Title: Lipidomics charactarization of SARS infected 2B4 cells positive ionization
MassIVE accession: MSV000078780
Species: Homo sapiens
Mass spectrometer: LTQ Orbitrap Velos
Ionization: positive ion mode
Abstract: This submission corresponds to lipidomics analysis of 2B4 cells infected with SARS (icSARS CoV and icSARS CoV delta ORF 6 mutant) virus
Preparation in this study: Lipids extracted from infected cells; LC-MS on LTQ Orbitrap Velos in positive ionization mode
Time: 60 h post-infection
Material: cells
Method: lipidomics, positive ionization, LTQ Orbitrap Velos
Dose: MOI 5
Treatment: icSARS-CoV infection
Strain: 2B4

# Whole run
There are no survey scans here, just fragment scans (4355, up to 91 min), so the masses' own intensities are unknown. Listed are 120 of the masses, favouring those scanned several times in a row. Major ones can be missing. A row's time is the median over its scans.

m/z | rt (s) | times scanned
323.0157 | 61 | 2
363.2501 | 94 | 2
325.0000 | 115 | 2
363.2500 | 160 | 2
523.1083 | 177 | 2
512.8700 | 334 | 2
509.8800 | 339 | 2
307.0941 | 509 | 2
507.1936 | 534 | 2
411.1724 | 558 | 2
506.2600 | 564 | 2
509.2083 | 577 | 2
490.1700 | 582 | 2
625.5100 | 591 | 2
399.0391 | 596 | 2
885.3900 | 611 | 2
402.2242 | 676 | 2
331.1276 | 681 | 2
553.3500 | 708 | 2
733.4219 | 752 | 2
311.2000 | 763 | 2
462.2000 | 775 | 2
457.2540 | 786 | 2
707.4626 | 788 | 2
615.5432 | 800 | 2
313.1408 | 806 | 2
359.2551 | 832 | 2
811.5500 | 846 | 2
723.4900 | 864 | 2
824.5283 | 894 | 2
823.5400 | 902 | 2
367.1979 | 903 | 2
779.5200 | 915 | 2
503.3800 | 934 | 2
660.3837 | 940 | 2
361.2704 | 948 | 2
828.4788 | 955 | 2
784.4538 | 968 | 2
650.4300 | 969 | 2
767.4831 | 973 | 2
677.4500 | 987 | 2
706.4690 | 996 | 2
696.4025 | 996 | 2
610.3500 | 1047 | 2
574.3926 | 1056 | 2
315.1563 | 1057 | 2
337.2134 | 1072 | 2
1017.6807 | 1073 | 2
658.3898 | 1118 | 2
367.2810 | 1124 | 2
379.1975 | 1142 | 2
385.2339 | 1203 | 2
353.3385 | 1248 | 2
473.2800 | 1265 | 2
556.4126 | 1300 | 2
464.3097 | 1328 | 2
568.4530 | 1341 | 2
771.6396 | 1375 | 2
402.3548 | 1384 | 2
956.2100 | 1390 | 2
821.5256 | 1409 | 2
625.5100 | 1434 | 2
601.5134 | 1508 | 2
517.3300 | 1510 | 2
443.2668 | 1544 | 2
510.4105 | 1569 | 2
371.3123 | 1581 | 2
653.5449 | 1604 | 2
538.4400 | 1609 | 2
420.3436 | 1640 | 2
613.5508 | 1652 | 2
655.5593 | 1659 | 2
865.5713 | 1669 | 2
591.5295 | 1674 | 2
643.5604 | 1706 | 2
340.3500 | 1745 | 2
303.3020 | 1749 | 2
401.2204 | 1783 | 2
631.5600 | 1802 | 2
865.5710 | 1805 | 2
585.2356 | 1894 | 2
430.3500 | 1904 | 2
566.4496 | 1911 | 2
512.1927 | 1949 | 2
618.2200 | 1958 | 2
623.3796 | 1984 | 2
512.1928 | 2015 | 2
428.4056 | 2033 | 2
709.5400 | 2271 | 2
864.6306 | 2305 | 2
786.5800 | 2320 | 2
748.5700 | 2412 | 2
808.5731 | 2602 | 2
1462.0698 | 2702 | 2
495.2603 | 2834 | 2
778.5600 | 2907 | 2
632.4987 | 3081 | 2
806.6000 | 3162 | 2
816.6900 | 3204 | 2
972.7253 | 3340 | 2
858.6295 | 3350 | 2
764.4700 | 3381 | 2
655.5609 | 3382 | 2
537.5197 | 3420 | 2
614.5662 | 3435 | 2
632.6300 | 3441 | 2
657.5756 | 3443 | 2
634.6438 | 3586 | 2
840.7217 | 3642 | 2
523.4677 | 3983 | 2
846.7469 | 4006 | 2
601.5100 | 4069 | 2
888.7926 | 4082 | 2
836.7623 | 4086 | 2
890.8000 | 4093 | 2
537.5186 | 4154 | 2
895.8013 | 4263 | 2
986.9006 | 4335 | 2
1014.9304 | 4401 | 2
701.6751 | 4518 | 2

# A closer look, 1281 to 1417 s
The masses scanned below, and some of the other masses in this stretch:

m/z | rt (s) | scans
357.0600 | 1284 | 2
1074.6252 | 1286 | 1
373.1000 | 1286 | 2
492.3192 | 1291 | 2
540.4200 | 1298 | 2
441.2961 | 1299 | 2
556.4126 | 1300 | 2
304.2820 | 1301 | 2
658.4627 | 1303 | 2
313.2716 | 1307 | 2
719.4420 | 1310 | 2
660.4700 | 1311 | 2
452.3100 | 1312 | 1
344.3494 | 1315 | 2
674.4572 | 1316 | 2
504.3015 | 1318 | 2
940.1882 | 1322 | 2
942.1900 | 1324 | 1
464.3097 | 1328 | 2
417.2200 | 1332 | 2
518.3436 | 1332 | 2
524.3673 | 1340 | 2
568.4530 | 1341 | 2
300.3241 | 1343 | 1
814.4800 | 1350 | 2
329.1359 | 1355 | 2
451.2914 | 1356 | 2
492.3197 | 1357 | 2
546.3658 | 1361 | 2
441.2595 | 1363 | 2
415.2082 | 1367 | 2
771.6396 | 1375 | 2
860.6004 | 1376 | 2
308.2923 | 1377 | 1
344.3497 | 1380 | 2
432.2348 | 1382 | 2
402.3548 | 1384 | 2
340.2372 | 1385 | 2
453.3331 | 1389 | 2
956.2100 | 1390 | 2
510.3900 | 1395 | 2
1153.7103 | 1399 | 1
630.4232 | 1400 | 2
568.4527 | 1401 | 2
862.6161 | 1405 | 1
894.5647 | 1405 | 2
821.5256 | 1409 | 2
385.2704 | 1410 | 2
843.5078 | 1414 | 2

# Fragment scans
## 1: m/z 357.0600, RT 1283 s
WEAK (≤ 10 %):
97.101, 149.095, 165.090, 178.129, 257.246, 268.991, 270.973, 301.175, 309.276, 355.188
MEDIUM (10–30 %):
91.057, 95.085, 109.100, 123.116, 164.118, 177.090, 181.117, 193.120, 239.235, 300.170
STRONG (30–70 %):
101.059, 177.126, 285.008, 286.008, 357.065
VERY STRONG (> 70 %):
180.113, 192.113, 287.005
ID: Low-mass fragments fit 123.116 C9H15+, 109.100 C8H13+, 101.059 C5H9O2+, 97.101 C7H13+, 95.085 C7H11+. Formula: undetermined. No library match.

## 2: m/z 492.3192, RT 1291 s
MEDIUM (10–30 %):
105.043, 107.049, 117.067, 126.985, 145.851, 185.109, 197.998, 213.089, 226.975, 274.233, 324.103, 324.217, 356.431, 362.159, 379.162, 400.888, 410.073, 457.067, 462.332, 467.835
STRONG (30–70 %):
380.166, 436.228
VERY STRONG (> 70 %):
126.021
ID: Best ion formula, uncertain: C28H47NO4P+. This ion alone may not settle the call.

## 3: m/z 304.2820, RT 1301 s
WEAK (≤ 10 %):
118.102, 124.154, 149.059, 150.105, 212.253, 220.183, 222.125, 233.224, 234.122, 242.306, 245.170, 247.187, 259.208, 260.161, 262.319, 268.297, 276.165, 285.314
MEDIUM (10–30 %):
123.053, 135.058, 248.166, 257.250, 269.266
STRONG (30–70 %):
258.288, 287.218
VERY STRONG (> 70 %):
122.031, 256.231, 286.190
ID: Ion formula C17H38NO3+; adduct and structure open. A better scan would help confirm this.

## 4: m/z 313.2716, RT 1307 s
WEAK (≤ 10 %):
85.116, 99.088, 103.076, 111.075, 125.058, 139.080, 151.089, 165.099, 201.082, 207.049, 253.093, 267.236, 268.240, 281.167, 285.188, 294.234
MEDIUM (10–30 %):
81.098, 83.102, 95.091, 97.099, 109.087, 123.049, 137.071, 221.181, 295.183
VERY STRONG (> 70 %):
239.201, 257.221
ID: Ion formula C19H37O3+; adduct and structure open. A better scan would help confirm this. Much of the strong signal is not assigned to this ion.

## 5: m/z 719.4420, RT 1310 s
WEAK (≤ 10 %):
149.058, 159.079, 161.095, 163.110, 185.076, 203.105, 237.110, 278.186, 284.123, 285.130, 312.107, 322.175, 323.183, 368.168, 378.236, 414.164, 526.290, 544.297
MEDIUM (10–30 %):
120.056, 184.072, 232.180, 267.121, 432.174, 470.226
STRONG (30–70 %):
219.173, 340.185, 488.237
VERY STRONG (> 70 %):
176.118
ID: Low-mass fragments fit 163.110 C11H15O+. Tentative formulas, best first: C39H63N2O10+ 0.20. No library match.

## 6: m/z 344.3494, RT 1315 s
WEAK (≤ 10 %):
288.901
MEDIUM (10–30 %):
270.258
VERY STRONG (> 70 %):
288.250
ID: Best ion formula, uncertain: C21H46NO2+. Much of the strong signal is not assigned to this ion.

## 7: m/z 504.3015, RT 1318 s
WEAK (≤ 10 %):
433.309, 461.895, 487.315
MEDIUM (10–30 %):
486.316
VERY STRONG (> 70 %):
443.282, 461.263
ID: Best ion formula, uncertain: C23H48NNaO7P+.

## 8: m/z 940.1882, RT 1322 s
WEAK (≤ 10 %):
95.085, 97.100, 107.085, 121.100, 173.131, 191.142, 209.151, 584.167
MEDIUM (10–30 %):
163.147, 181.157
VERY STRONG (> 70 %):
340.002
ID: Low-mass fragments fit 173.131 C13H17+, 163.147 C12H19+. Formula: undetermined. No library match.

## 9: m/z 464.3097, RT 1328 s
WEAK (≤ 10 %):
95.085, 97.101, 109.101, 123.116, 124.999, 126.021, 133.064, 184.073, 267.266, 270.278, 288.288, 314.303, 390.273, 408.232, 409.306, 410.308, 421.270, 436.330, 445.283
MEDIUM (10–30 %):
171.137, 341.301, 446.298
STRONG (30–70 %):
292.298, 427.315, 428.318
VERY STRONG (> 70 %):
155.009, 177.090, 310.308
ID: Mass differences fit H2O to 446.298. Assigned product ions: 446.298 C23H45NO5P+, 341.301 C21H41O3+, 310.308 C20H40NO+, 292.298 C20H38N+, 177.090 C11H13O2+, 155.009 C3H8O5P+. Likely formula C23H46NO6P ([M+H]+, ion C23H47NO6P+). Class: Glycerophospholipids.

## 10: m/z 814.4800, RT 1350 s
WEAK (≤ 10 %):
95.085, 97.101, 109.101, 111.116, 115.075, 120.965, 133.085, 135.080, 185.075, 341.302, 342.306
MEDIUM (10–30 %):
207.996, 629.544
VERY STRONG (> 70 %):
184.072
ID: Low-mass fragments fit 133.085 C6H13O3+, 95.085 C7H11+. Formula: undetermined. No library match.

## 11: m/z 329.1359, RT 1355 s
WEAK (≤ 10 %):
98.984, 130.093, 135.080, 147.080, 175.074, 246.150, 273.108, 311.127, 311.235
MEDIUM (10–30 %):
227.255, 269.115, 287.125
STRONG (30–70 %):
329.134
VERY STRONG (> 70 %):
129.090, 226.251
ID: Mass differences fit C2H2O to 287.125, C2H4O2 to 269.115. Best ion formula, uncertain: C19H21O5+. A better scan would help confirm this.

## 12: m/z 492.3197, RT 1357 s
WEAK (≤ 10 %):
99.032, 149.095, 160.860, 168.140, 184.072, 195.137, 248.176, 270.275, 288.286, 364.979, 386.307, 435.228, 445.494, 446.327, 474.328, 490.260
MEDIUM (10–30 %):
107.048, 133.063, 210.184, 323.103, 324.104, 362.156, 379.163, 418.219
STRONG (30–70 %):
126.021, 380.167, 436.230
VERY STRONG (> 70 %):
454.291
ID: Ion formula C28H47NO4P+; adduct and structure open. This ion alone may not settle the call.

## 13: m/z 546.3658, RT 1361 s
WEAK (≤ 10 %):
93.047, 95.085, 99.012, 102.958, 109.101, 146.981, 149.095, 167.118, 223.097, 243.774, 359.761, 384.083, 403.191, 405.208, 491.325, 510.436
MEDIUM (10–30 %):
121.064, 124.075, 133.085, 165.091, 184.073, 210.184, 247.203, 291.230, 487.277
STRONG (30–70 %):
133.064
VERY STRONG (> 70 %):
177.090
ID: Low-mass fragments fit 133.085 C6H13O3+, 124.075 C7H10NO+, 109.101 C8H13+, 95.085 C7H11+. Possible markers: 133.085 (polyethylene glycol unit). Formula: undetermined. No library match.

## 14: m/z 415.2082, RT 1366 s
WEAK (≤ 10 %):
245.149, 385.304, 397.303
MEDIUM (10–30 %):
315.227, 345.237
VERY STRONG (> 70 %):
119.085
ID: Best ion formula, uncertain: C24H31O6+.
Structure candidates for C24H30O6 [M+H]+, most likely first: Dimethyldibenzylidene sorbitol, Cc1ccc(C2OC3COC(c4ccc(C)c(C)c4)OC3C(C(O)CO)O2)cc1C: 0.17; CCc1ccc(C2OC3COC(c4ccc(CC)cc4)OC3C(C(O)CO)O2)cc1: 0.09; other: 0.74

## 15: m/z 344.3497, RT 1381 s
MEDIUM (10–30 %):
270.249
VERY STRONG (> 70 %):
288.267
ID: Ion formula C21H46NO2+; adduct and structure open. A better scan would help confirm this. Much of the strong signal is not assigned to this ion.

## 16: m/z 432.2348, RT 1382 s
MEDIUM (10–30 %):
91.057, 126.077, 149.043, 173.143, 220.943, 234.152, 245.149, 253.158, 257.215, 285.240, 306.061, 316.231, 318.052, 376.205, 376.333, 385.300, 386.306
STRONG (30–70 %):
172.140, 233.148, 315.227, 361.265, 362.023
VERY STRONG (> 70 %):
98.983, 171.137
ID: Low-mass fragments fit 171.137 C10H19O2+, 149.043 C5H9O5+. Formula: undetermined. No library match.

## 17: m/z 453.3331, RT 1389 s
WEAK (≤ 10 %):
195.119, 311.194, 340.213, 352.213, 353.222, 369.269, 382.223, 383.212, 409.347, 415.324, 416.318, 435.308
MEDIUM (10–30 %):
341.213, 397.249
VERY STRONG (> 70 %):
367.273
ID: Best ion formula, uncertain: C30H45O3+. A better scan would help confirm this. Much of the strong signal is not assigned to this ion.

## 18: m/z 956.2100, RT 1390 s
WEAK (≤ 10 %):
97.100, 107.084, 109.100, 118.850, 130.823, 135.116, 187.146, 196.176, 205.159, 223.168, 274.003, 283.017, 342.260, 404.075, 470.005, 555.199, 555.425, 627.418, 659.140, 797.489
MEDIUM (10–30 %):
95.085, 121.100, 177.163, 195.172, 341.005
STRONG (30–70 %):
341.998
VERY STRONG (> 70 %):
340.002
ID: Low-mass fragments fit 135.116 C10H15+, 121.100 C9H13+, 95.085 C7H11+. Formula: undetermined. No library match.

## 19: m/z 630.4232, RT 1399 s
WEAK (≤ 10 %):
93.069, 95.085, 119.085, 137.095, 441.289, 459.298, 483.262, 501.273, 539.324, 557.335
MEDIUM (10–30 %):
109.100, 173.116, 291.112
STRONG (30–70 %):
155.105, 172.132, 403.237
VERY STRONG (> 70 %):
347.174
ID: Assigned product ions: 347.174 C20H28O3P+, 172.132 C9H18NO2+, 155.105 C9H15O2+. Best ion formula, uncertain: C37H61NO5P+.

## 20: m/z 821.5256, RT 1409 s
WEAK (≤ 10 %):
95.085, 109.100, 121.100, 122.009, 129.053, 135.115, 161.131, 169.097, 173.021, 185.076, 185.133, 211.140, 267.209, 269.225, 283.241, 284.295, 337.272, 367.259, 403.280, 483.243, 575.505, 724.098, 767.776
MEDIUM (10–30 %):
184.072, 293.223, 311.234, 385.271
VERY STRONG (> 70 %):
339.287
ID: Assigned ions: 385.271 C25H37O3+, 339.287 C21H39O3+, 311.234 C22H31O+. Likely formula C46H77O10P ([M+H]+, ion C46H78O10P+). Class: Glycerophospholipids.

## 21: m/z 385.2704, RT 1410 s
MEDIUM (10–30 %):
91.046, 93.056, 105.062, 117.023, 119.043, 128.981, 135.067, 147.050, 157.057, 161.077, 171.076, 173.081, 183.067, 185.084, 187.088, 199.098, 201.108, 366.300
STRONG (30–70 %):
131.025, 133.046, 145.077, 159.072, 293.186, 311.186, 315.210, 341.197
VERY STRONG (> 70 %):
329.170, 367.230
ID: Ion formula C25H37O3+; adduct and structure open. A better scan would help confirm this. Much of the strong signal is not assigned to this ion.

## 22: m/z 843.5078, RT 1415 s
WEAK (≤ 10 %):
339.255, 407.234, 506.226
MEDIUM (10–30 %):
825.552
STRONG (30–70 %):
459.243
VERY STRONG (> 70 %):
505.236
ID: Elutes with scan 20, and the two masses fit one molecule, C46H77O10P, as [M+H]+ there and [M+Na]+ here. The ion is then C46H77NaO10P+.

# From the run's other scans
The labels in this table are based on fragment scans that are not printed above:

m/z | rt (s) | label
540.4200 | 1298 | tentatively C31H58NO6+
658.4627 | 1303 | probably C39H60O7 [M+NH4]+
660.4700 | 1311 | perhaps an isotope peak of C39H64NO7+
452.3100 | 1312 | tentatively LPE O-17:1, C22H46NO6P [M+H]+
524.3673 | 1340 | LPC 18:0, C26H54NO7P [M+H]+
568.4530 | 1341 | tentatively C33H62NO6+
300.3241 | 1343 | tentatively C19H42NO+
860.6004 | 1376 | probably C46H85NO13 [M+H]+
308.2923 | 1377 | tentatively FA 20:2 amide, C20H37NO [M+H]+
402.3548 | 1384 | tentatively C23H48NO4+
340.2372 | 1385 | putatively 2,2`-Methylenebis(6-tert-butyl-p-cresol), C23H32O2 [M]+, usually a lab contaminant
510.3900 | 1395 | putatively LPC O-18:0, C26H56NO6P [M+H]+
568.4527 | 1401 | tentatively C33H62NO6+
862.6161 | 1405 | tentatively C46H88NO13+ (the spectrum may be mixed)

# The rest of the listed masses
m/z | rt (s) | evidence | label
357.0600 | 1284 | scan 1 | no label
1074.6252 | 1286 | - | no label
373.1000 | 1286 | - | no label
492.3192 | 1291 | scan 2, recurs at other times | tentatively C28H47NO4P+ (perhaps background, or a peak's tail)
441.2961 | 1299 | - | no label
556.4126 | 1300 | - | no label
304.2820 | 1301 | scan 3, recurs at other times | probably C17H38NO3+ (perhaps background, or a peak's tail)
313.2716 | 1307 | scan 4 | probably C19H37O3+ (the spectrum may be mixed)
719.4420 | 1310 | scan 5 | no label
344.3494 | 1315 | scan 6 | tentatively C21H46NO2+ (the spectrum may be mixed)
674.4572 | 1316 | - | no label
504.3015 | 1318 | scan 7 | tentatively C23H48NNaO7P+
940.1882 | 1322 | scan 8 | no label
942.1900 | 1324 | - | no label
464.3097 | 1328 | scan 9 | probably C23H46NO6P [M+H]+
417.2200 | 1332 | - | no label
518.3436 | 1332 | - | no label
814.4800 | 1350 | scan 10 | no label
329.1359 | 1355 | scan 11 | tentatively C19H21O5+
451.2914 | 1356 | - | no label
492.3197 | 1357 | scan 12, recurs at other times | probably C28H47NO4P+ (perhaps background, or a peak's tail)
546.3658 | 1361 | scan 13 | no label
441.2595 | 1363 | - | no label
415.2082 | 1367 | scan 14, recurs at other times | tentatively C24H31O6+ (perhaps background, or a peak's tail)
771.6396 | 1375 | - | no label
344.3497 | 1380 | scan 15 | probably C21H46NO2+ (the spectrum may be mixed)
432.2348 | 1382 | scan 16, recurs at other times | no label (perhaps background, or a peak's tail)
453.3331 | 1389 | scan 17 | tentatively C30H45O3+ (the spectrum may be mixed)
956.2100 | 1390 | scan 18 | no label
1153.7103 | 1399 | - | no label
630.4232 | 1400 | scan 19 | tentatively C37H61NO5P+
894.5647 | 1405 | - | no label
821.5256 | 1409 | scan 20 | probably C46H77O10P [M+H]+
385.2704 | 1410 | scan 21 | probably C25H37O3+ (the spectrum may be mixed)
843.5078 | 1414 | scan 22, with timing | probably [M+Na]+ of the molecule that gives 821.5256 (C46H77O10P)

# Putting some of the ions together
- At 1409 s, 2 masses probably come from one molecule, C46H77O10P: 821.5256 [M+H]+ and 843.5078 [M+Na]+.